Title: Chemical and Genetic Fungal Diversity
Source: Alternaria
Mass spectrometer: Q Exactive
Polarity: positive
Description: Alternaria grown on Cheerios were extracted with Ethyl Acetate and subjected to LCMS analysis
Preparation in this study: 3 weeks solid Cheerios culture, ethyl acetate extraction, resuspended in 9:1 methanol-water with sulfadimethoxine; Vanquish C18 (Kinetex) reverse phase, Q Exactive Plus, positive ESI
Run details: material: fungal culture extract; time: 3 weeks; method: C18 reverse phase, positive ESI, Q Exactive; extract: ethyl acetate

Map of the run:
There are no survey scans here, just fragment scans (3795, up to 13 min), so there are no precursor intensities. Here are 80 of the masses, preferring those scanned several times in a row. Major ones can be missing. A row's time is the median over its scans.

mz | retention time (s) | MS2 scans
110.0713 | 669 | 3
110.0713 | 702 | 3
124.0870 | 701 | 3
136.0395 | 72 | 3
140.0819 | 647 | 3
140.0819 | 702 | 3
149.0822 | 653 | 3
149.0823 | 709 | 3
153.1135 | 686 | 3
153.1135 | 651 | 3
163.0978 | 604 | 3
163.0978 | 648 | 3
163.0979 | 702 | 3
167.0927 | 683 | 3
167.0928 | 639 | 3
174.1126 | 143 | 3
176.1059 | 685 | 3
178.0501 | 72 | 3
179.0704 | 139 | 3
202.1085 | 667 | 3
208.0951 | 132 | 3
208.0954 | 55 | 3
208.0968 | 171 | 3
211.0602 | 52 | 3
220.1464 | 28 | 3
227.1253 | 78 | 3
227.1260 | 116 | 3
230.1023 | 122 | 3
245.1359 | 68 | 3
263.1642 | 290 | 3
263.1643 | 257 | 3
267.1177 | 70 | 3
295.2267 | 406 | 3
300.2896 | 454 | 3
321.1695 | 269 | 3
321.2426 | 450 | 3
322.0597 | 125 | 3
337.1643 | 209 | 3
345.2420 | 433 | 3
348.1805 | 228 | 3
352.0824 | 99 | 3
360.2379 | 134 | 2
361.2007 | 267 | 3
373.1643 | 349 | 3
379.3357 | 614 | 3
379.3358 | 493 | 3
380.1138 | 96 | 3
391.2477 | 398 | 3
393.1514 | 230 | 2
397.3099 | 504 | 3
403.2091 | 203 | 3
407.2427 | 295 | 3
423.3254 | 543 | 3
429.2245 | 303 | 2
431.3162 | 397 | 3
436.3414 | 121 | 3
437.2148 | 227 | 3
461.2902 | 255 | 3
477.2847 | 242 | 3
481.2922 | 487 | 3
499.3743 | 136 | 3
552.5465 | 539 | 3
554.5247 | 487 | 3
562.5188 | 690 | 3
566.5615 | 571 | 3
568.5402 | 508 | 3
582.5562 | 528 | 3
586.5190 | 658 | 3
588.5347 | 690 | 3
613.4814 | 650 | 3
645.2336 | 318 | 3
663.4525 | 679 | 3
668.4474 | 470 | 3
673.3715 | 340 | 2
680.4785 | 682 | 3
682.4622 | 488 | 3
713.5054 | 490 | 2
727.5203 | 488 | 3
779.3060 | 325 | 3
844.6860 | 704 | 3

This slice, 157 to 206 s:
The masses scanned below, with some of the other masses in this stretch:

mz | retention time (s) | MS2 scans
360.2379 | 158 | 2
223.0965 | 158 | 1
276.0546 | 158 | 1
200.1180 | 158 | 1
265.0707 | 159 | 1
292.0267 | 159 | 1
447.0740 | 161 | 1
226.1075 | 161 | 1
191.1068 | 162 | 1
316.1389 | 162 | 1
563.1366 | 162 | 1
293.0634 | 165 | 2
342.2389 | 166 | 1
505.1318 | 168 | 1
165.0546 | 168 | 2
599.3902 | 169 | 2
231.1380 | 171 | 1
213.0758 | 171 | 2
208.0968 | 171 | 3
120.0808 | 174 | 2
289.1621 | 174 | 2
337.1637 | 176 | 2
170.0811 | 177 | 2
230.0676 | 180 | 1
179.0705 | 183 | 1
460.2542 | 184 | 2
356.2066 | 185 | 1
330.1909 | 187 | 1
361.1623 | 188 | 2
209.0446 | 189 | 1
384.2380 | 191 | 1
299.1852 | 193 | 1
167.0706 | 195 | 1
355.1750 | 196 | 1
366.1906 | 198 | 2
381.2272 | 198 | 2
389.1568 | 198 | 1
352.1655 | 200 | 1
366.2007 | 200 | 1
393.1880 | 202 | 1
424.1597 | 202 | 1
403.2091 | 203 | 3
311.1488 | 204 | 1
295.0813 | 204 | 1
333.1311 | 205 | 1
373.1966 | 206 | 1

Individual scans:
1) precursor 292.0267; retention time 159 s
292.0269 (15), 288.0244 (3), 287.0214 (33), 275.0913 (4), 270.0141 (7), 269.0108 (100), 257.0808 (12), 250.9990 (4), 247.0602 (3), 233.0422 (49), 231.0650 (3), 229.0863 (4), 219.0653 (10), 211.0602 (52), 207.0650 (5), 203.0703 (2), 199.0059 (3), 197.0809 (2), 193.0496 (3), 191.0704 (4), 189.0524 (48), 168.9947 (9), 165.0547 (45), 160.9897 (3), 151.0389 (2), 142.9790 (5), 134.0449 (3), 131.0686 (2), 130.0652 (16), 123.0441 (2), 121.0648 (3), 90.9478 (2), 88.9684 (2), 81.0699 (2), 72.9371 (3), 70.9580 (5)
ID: Best ion formula, uncertain: C8H11ClN5O3S+.

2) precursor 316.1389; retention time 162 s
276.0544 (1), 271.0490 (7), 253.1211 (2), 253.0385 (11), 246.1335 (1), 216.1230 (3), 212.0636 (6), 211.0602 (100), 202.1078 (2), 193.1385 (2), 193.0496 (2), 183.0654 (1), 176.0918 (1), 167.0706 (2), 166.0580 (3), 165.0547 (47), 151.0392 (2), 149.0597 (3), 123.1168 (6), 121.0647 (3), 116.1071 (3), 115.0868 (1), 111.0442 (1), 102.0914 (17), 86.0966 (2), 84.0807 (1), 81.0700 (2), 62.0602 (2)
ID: Ion C14H22NO7+, likely [M+NH4]+ of C14H18O7; structure open.
Fragment ions: 211.0602 = C10H11O5+ (loss of C4H11NO2); 165.0547 = C9H9O3+ (loss of C5H13NO4); 123.1168 = C9H15+ (loss of C5H7NO7)

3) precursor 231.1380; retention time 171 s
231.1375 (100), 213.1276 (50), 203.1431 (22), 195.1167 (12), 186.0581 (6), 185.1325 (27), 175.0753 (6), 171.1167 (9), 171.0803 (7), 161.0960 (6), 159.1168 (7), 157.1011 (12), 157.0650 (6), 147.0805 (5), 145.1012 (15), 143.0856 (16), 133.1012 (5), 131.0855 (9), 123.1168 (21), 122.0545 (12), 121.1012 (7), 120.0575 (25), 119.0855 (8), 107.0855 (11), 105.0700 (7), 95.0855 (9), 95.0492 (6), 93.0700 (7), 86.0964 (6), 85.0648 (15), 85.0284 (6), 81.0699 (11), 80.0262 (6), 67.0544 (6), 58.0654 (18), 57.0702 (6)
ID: Precursor loses H2O to 213.1276, CO to 203.1431, 2 H2O to 195.1167, CH2O2 to 185.1325. Low-mass fragments fit 171.1167 C13H15+, 159.1168 C12H15+, 157.1011 C12H13+, 145.1012 C11H13+, 143.0856 C11H11+, 133.1012 C10H13+, 131.0855 C10H11+, 123.1168 C9H15+, 119.0855 C9H11+, 107.0855 C8H11+, 105.0700 C8H9+, 95.0855 C7H11+, 95.0492 C6H7O+, 93.0700 C7H9+, 86.0964 C5H12N+, 85.0648 C5H9O+, 85.0284 C4H5O2+, 81.0699 C6H9+, 67.0544 C5H7+, 58.0654 C3H8N+, 57.0702 C4H9+. No formula scored well. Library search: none.

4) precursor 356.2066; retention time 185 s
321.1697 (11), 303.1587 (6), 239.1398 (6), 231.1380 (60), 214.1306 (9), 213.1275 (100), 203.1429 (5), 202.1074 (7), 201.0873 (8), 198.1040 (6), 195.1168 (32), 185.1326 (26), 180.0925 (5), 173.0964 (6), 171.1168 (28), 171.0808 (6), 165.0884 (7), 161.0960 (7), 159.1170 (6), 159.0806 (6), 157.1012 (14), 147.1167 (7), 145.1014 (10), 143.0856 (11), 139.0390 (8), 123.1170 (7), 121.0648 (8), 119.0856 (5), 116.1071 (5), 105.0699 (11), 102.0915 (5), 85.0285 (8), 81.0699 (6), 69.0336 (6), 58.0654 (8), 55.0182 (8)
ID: Ion C18H30NO6+, likely [M+NH4]+ of C18H26O6; structure open.
Fragment ions: 321.1697 = C18H25O5+ (loss of H2O + NH3); 303.1587 = C18H23O4+ (loss of 2 H2O + NH3); 231.1380 = C15H19O2+; 213.1275 = C15H17O+; 203.1429 = C14H19O+ (loss of C4H11NO5); 202.1074 = C9H16NO4+ (loss of C9H14O2); 195.1168 = C15H15+; 185.1326 = C14H17+; 173.0964 = C12H13O+; 171.1168 = C13H15+; 171.0808 = C12H11O+; 161.0960 = C11H13O+ (loss of C7H17NO5); 159.1170 = C12H15+ (loss of C6H15NO6); 159.0806 = C11H11O+; 157.1012 = C12H13+; 147.1167 = C11H15+; 145.1014 = C11H13+; 143.0856 = C11H11+; 139.0390 = C7H7O3+; 123.1170 = C9H15+; 121.0648 = C8H9O+; 119.0856 = C9H11+; 105.0699 = C8H9+; 85.0285 = C4H5O2+; 81.0699 = C6H9+; 69.0336 = C4H5O+; 55.0182 = C3H3O+

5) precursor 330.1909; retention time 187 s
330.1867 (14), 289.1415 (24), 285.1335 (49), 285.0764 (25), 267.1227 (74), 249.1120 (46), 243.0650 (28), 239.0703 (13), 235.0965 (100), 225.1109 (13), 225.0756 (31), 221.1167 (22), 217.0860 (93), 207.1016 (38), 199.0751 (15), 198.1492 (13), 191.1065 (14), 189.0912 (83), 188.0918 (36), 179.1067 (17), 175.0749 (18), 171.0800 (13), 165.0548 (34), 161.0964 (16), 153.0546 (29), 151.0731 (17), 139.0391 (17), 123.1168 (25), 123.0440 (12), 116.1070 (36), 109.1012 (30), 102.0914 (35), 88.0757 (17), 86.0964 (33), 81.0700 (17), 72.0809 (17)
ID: Ion formula C16H28NO6+; adduct and structure open.
Fragment ions: 285.1335 = C14H21O6+ (loss of C2H7N); 267.1227 = C14H19O5+; 249.1120 = C14H17O4+; 235.0965 = C13H15O4+; 221.1167 = C13H17O3+; 217.0860 = C13H13O3+; 199.0751 = C13H11O2+; 198.1492 = C11H20NO2+ (loss of C5H8O4); 188.0918 = C8H14NO4+ (loss of C8H14O2); 179.1067 = C11H15O2+ (loss of C5H13NO4); 175.0749 = C11H11O2+; 171.0800 = C12H11O+; 165.0548 = C9H9O3+; 161.0964 = C11H13O+; 153.0546 = C8H9O3+ (loss of C8H19NO3); 139.0391 = C7H7O3+ (loss of C9H21NO3); 123.1168 = C9H15+; 123.0440 = C7H7O2+; 109.1012 = C8H13+; 81.0700 = C6H9+

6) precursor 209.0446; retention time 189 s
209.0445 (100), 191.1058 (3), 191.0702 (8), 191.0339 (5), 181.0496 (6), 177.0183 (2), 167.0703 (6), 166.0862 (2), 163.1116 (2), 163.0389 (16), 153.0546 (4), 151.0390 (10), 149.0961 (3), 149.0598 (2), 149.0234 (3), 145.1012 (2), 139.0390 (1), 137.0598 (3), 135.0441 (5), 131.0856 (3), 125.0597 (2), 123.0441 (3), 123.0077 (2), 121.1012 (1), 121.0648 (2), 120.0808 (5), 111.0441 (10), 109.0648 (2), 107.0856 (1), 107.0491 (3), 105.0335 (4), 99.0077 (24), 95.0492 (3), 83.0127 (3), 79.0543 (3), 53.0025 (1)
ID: Level 4: C10H9O5+.
Fragment ions: 209.0445 = C10H9O5+ (precursor); 191.0339 = C10H7O4+ (loss of H2O); 181.0496 = C9H9O4+ (loss of CO); 177.0183 = C9H5O4+ (loss of CH4O); 163.0389 = C9H7O3+ (loss of CH2O2); 153.0546 = C8H9O3+ (loss of C2O2); 151.0390 = C8H7O3+ (loss of C2H2O2); 149.0234 = C8H5O3+ (loss of C2H4O2); 139.0390 = C7H7O3+ (loss of C3H2O2); 137.0598 = C8H9O2+ (loss of C2O3); 135.0441 = C8H7O2+ (loss of C2H2O3); 125.0597 = C7H9O2+ (loss of C3O3); 123.0441 = C7H7O2+ (loss of C3H2O3); 121.0648 = C8H9O+ (loss of C2O4); 111.0441 = C6H7O2+ (loss of C4H2O3); 109.0648 = C7H9O+ (loss of C3O4); 107.0491 = C7H7O+ (loss of C3H2O4); 105.0335 = C7H5O+ (loss of C3H4O4); 99.0077 = C4H3O3+ (loss of C6H6O2); 95.0492 = C6H7O+ (loss of C4H2O4); 83.0127 = C4H3O2+ (loss of C6H6O3); 79.0543 = C6H7+ (loss of C4H2O5); 53.0025 = C3HO+ (loss of C7H8O4)

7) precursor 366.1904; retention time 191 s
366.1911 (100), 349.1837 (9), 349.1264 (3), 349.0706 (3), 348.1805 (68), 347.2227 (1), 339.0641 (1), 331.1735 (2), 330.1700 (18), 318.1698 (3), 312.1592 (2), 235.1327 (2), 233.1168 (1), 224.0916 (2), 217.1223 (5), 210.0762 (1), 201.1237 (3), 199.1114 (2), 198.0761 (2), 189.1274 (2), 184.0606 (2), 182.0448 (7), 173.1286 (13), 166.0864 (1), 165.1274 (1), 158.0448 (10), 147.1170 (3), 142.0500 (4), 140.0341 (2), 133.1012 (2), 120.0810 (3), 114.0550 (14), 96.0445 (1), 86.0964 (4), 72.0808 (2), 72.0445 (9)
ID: Ion C19H28NO6+, likely [M+H]+ of C19H27NO6; structure open.
Fragment ions: 366.1911 = C19H28NO6+ (precursor); 348.1805 = C19H26NO5+ (loss of H2O); 330.1700 = C19H24NO4+ (loss of 2 H2O); 217.1223 = C14H17O2+ (loss of C5H11NO4); 182.0448 = C8H8NO4+ (loss of C11H20O2); 158.0448 = C6H8NO4+; 147.1170 = C11H15+; 142.0500 = C6H8NO3+; 114.0550 = C5H8NO2+; 86.0964 = C5H12N+; 72.0445 = C3H6NO+

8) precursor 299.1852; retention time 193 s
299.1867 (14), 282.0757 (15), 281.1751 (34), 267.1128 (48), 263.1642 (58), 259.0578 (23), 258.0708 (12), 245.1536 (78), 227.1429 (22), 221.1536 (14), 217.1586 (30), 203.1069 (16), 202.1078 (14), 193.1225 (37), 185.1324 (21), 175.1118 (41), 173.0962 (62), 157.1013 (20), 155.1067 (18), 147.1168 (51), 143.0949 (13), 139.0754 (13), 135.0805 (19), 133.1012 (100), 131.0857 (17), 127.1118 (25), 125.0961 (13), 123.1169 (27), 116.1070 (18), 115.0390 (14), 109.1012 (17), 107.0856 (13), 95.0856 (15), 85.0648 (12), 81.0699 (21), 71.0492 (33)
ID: Ion formula C16H27O5+; adduct and structure open.
Fragment ions: 299.1867 = C16H27O5+ (precursor); 281.1751 = C16H25O4+ (loss of H2O); 263.1642 = C16H23O3+ (loss of 2 H2O); 245.1536 = C16H21O2+ (loss of 3 H2O); 227.1429 = C16H19O+; 221.1536 = C14H21O2+ (loss of C2H6O3); 217.1586 = C15H21O+; 203.1069 = C13H15O2+; 193.1225 = C12H17O2+ (loss of C4H10O3); 185.1324 = C14H17+; 157.1013 = C12H13+; 155.1067 = C9H15O2+ (loss of C7H12O3); 147.1168 = C11H15+ (loss of C5H12O5); 139.0754 = C8H11O2+ (loss of C8H16O3); 135.0805 = C9H11O+ (loss of C7H16O4); 133.1012 = C10H13+ (loss of C6H14O5); 131.0857 = C10H11+; 127.1118 = C8H15O+ (loss of C8H12O4); 125.0961 = C8H13O+ (loss of C8H14O4); 123.1169 = C9H15+ (loss of C7H12O5); 115.0390 = C5H7O3+ (loss of C11H20O2); 109.1012 = C8H13+ (loss of C8H14O5); 107.0856 = C8H11+ (loss of C8H16O5); 95.0856 = C7H11+; 85.0648 = C5H9O+; 81.0699 = C6H9+; 71.0492 = C4H7O+

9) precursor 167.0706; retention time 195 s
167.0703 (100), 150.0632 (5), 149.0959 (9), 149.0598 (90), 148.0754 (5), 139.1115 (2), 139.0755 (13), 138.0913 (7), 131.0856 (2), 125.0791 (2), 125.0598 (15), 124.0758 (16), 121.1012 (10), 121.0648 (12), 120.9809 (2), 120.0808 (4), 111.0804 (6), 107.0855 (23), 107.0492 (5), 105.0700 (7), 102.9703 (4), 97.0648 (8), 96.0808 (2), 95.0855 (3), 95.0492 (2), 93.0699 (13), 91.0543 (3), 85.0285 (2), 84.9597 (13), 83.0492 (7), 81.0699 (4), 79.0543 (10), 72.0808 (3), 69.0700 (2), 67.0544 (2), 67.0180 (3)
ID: Ion formula C9H11O3+; adduct and structure open.
Fragment ions: 167.0703 = C9H11O3+ (precursor); 149.0598 = C9H9O2+ (loss of H2O); 139.0755 = C8H11O2+ (loss of CO); 125.0598 = C7H9O2+ (loss of C2H2O); 121.0648 = C8H9O+ (loss of CH2O2); 111.0804 = C7H11O+ (loss of C2O2); 107.0492 = C7H7O+ (loss of C2H4O2); 105.0700 = C8H9+ (loss of CH2O3); 97.0648 = C6H9O+ (loss of C3H2O2); 93.0699 = C7H9+ (loss of C2H2O3); 83.0492 = C5H7O+ (loss of C4H4O2); 81.0699 = C6H9+ (loss of C3H2O3); 79.0543 = C6H7+ (loss of C3H4O3)

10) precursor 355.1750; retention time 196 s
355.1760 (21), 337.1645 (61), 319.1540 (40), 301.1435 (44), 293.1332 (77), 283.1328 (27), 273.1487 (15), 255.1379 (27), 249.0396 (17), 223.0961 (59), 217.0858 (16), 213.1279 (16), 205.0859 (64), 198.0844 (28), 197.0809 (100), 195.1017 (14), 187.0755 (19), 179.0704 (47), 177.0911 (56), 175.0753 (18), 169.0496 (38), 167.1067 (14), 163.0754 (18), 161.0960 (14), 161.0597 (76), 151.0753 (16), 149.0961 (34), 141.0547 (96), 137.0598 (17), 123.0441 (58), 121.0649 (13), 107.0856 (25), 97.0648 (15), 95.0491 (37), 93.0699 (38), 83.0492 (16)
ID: Ion C18H27O7+, likely [M+H]+ of C18H26O7; structure open.
Fragment ions: 355.1760 = C18H27O7+ (precursor); 337.1645 = C18H25O6+ (loss of H2O); 319.1540 = C18H23O5+ (loss of 2 H2O); 301.1435 = C18H21O4+ (loss of 3 H2O); 283.1328 = C18H19O3+; 273.1487 = C17H21O3+; 255.1379 = C17H19O2+; 223.0961 = C12H15O4+ (loss of C6H12O3); 213.1279 = C15H17O+; 205.0859 = C12H13O3+ (loss of C6H14O4); 197.0809 = C10H13O4+ (loss of C8H14O3); 195.1017 = C11H15O3+ (loss of C7H12O4); 187.0755 = C12H11O2+; 179.0704 = C10H11O3+ (loss of C8H16O4); 177.0911 = C11H13O2+ (loss of C7H14O5); 175.0753 = C11H11O2+ (loss of C7H16O5); 169.0496 = C8H9O4+ (loss of C10H18O3); 167.1067 = C10H15O2+ (loss of C8H12O5); 163.0754 = C10H11O2+ (loss of C8H16O5); 161.0960 = C11H13O+ (loss of C7H14O6); 161.0597 = C10H9O2+ (loss of C8H18O5); 151.0753 = C9H11O2+; 149.0961 = C10H13O+; 141.0547 = C7H9O3+; 137.0598 = C8H9O2+; 123.0441 = C7H7O2+; 121.0649 = C8H9O+; 107.0856 = C8H11+; 97.0648 = C6H9O+; 95.0491 = C6H7O+; 93.0699 = C7H9+; 83.0492 = C5H7O+

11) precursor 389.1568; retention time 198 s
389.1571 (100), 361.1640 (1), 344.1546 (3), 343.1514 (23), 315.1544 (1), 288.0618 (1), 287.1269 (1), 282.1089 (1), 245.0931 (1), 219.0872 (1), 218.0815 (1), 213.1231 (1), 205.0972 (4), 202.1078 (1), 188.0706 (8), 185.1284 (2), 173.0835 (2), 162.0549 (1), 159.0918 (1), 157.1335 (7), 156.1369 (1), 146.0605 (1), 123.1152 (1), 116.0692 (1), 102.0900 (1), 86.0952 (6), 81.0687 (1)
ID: Precursor loses CH2O2 to 343.1514. Tentative formulas, best first: C17H21N6O5+, score 0.60. If right, neutral C17H20N6O5, [M+H]+. If C17H21N6O5+: fragments: 343.1514 C16H19N6O3+, 218.0815 C12H12NO3+, 205.0972 C11H13N2O2+, 188.0706 C11H10NO2+, 185.1284 C9H17N2O2+. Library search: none.

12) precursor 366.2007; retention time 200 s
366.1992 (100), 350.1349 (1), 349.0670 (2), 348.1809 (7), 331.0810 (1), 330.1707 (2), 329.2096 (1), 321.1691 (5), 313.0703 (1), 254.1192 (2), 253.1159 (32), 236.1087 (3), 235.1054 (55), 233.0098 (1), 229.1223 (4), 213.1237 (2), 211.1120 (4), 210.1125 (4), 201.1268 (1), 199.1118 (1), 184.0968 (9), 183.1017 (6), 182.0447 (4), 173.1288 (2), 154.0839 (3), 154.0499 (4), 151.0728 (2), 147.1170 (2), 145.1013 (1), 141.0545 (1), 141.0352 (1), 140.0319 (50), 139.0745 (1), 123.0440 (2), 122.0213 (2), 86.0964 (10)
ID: Low-mass fragments fit 154.0499 C7H8NO3+, 86.0964 C5H12N+. No formula scored well. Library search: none.

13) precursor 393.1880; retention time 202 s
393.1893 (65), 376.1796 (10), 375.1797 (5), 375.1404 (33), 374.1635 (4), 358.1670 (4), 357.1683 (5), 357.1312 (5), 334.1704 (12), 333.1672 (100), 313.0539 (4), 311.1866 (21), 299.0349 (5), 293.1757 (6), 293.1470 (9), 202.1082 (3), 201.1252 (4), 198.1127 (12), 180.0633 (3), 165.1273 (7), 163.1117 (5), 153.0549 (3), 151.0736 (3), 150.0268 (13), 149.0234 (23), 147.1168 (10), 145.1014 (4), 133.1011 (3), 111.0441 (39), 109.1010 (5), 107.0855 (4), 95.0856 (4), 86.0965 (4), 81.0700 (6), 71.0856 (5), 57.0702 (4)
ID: Best ion formula, uncertain: C19H30NaO7+.
Fragment ions: 393.1893 = C19H30NaO7+ (precursor); 333.1672 = C17H26NaO5+ (loss of C2H4O2); 293.1757 = C17H25O4+ (loss of C2H5NaO3); 201.1252 = C12H18NaO+ (loss of C7H12O6); 165.1273 = C11H17O+; 163.1117 = C11H15O+; 149.0234 = C8H5O3+; 147.1168 = C11H15+; 145.1014 = C11H13+; 111.0441 = C6H7O2+; 109.1010 = C8H13+; 107.0855 = C8H11+; 81.0700 = C6H9+; 71.0856 = C5H11+; 57.0702 = C4H9+

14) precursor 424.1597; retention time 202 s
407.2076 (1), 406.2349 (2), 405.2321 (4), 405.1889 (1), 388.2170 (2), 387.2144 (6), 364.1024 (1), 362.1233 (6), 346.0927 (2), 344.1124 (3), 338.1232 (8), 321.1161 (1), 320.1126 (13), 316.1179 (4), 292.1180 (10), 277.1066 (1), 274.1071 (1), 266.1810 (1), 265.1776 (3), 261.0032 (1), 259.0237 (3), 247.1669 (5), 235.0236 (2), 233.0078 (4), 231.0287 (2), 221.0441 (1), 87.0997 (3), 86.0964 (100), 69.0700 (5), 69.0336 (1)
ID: Ion C20H26NO9+, likely [M+H]+ of C20H25NO9; structure open.
Fragment ions: 362.1233 = C18H20NO7+ (loss of C2H6O2); 338.1232 = C16H20NO7+ (loss of C4H6O2); 320.1126 = C16H18NO6+ (loss of C4H8O3); 292.1180 = C15H18NO5+ (loss of C5H8O4); 86.0964 = C5H12N+; 69.0700 = C5H9+

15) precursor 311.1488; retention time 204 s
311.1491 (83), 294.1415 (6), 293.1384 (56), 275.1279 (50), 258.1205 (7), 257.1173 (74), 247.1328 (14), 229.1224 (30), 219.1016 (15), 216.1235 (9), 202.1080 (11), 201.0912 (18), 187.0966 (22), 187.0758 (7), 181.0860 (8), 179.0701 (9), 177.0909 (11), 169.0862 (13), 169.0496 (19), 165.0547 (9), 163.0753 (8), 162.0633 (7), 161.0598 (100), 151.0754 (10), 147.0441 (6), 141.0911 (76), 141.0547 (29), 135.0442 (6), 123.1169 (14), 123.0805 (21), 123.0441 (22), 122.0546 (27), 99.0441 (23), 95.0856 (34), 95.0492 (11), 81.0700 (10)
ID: Ion C16H23O6+, likely [M+H]+ of C16H22O6; structure open.
Fragment ions: 311.1491 = C16H23O6+ (precursor); 293.1384 = C16H21O5+ (loss of H2O); 275.1279 = C16H19O4+ (loss of 2 H2O); 257.1173 = C16H17O3+ (loss of 3 H2O); 247.1328 = C15H19O3+ (loss of CH2O2 + H2O); 229.1224 = C15H17O2+; 219.1016 = C13H15O3+ (loss of C3H8O3); 201.0912 = C13H13O2+; 187.0966 = C9H15O4+ (loss of C7H8O2); 181.0860 = C10H13O3+ (loss of C6H10O3); 179.0701 = C10H11O3+ (loss of C6H12O3); 177.0909 = C11H13O2+ (loss of C5H10O4); 169.0862 = C9H13O3+ (loss of C7H10O3); 169.0496 = C8H9O4+ (loss of C8H14O2); 165.0547 = C9H9O3+ (loss of C7H14O3); 163.0753 = C10H11O2+ (loss of C6H12O4); 161.0598 = C10H9O2+ (loss of C6H14O4); 151.0754 = C9H11O2+ (loss of C7H12O4); 147.0441 = C9H7O2+ (loss of C7H16O4); 141.0911 = C8H13O2+ (loss of C8H10O4); 141.0547 = C7H9O3+ (loss of C9H14O3); 135.0442 = C8H7O2+ (loss of C8H16O4); 123.1169 = C9H15+ (loss of C7H8O6); 123.0805 = C8H11O+ (loss of C8H12O5); 123.0441 = C7H7O2+ (loss of C9H16O4); 99.0441 = C5H7O2+; 95.0856 = C7H11+; 95.0492 = C6H7O+; 81.0700 = C6H9+

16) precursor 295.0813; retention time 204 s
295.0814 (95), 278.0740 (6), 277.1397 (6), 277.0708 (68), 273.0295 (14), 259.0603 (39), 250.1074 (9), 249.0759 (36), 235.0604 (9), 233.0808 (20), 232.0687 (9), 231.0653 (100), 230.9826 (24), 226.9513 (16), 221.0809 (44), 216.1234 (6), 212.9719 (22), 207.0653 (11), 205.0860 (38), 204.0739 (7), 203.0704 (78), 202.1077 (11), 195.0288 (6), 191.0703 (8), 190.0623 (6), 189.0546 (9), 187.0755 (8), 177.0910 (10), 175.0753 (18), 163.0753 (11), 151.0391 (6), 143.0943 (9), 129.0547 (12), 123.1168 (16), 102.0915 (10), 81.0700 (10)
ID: Ion formula C14H15O7+; adduct and structure open.
Fragment ions: 295.0814 = C14H15O7+ (precursor); 277.0708 = C14H13O6+ (loss of H2O); 259.0603 = C14H11O5+ (loss of 2 H2O); 249.0759 = C13H13O5+ (loss of CH2O2); 235.0604 = C12H11O5+ (loss of C2H4O2); 233.0808 = C13H13O4+ (loss of CH2O3); 231.0653 = C13H11O4+ (loss of CH2O2 + H2O); 221.0809 = C12H13O4+ (loss of C2H2O3); 207.0653 = C11H11O4+ (loss of C3H4O3); 205.0860 = C12H13O3+ (loss of C2H2O4); 203.0704 = C12H11O3+ (loss of C2H4O4); 195.0288 = C9H7O5+ (loss of C5H8O2); 191.0703 = C11H11O3+ (loss of C3H4O4); 189.0546 = C11H9O3+ (loss of C3H6O4); 187.0755 = C12H11O2+ (loss of C2H4O5); 177.0910 = C11H13O2+ (loss of C3H2O5); 175.0753 = C11H11O2+ (loss of C3H4O5); 163.0753 = C10H11O2+ (loss of C4H4O5); 151.0391 = C8H7O3+ (loss of C6H8O4); 129.0547 = C6H9O3+ (loss of C8H6O4); 81.0700 = C6H9+

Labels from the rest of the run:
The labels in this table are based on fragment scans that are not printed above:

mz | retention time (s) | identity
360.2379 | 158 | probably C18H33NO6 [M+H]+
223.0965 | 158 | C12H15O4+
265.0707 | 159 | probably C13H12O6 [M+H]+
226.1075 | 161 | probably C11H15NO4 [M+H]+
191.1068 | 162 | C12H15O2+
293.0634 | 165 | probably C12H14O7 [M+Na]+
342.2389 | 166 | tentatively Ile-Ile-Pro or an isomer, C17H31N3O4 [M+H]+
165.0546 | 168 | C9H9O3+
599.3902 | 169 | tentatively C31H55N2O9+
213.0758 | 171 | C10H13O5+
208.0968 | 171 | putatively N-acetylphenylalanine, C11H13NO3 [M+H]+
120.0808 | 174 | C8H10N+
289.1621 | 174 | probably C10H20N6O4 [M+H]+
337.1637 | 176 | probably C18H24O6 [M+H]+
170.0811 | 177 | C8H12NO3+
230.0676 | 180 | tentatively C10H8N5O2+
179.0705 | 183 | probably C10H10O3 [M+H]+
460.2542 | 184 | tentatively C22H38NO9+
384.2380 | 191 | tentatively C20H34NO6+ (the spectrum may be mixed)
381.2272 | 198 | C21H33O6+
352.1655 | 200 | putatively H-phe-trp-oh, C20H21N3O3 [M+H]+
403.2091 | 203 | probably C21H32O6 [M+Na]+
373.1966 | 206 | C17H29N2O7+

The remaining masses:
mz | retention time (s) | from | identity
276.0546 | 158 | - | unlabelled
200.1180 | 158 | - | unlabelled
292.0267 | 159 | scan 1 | tentatively C8H11ClN5O3S+
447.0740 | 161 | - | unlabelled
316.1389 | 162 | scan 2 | probably C14H18O7 [M+NH4]+
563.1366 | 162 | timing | probably [2M+Na]+ of the molecule that gives 293.0634 (C12H14O7)
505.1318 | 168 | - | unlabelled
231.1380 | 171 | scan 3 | unlabelled
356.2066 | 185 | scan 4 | probably C18H26O6 [M+NH4]+
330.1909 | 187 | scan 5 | C16H28NO6+
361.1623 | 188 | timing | probably [M+Na]+ of the molecule that gives 356.2066 (C18H26O6)
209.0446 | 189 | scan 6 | C10H9O5+
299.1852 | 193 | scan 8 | C16H27O5+
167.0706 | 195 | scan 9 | C9H11O3+
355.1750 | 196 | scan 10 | probably C18H26O7 [M+H]+
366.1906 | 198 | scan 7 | probably C19H27NO6 [M+H]+
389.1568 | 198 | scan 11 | unlabelled
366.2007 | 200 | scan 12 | unlabelled
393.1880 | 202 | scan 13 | tentatively C19H30NaO7+
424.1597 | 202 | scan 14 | probably C20H25NO9 [M+H]+
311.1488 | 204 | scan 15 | probably C16H22O6 [M+H]+
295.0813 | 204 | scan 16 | C14H15O7+
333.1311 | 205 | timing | probably [M+Na]+ of the molecule that gives 311.1488 (C16H22O6)

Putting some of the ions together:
- At 165 s, 2 masses probably come from one molecule, C12H14O7: 293.0634 [M+Na]+ and 563.1366 [2M+Na]+.
- At 185 s, 2 masses probably come from one molecule, C18H26O6: 356.2066 [M+NH4]+ and 361.1623 [M+Na]+.
- At 204 s, 2 masses probably come from one molecule, C16H22O6: 311.1488 [M+H]+ and 333.1311 [M+Na]+.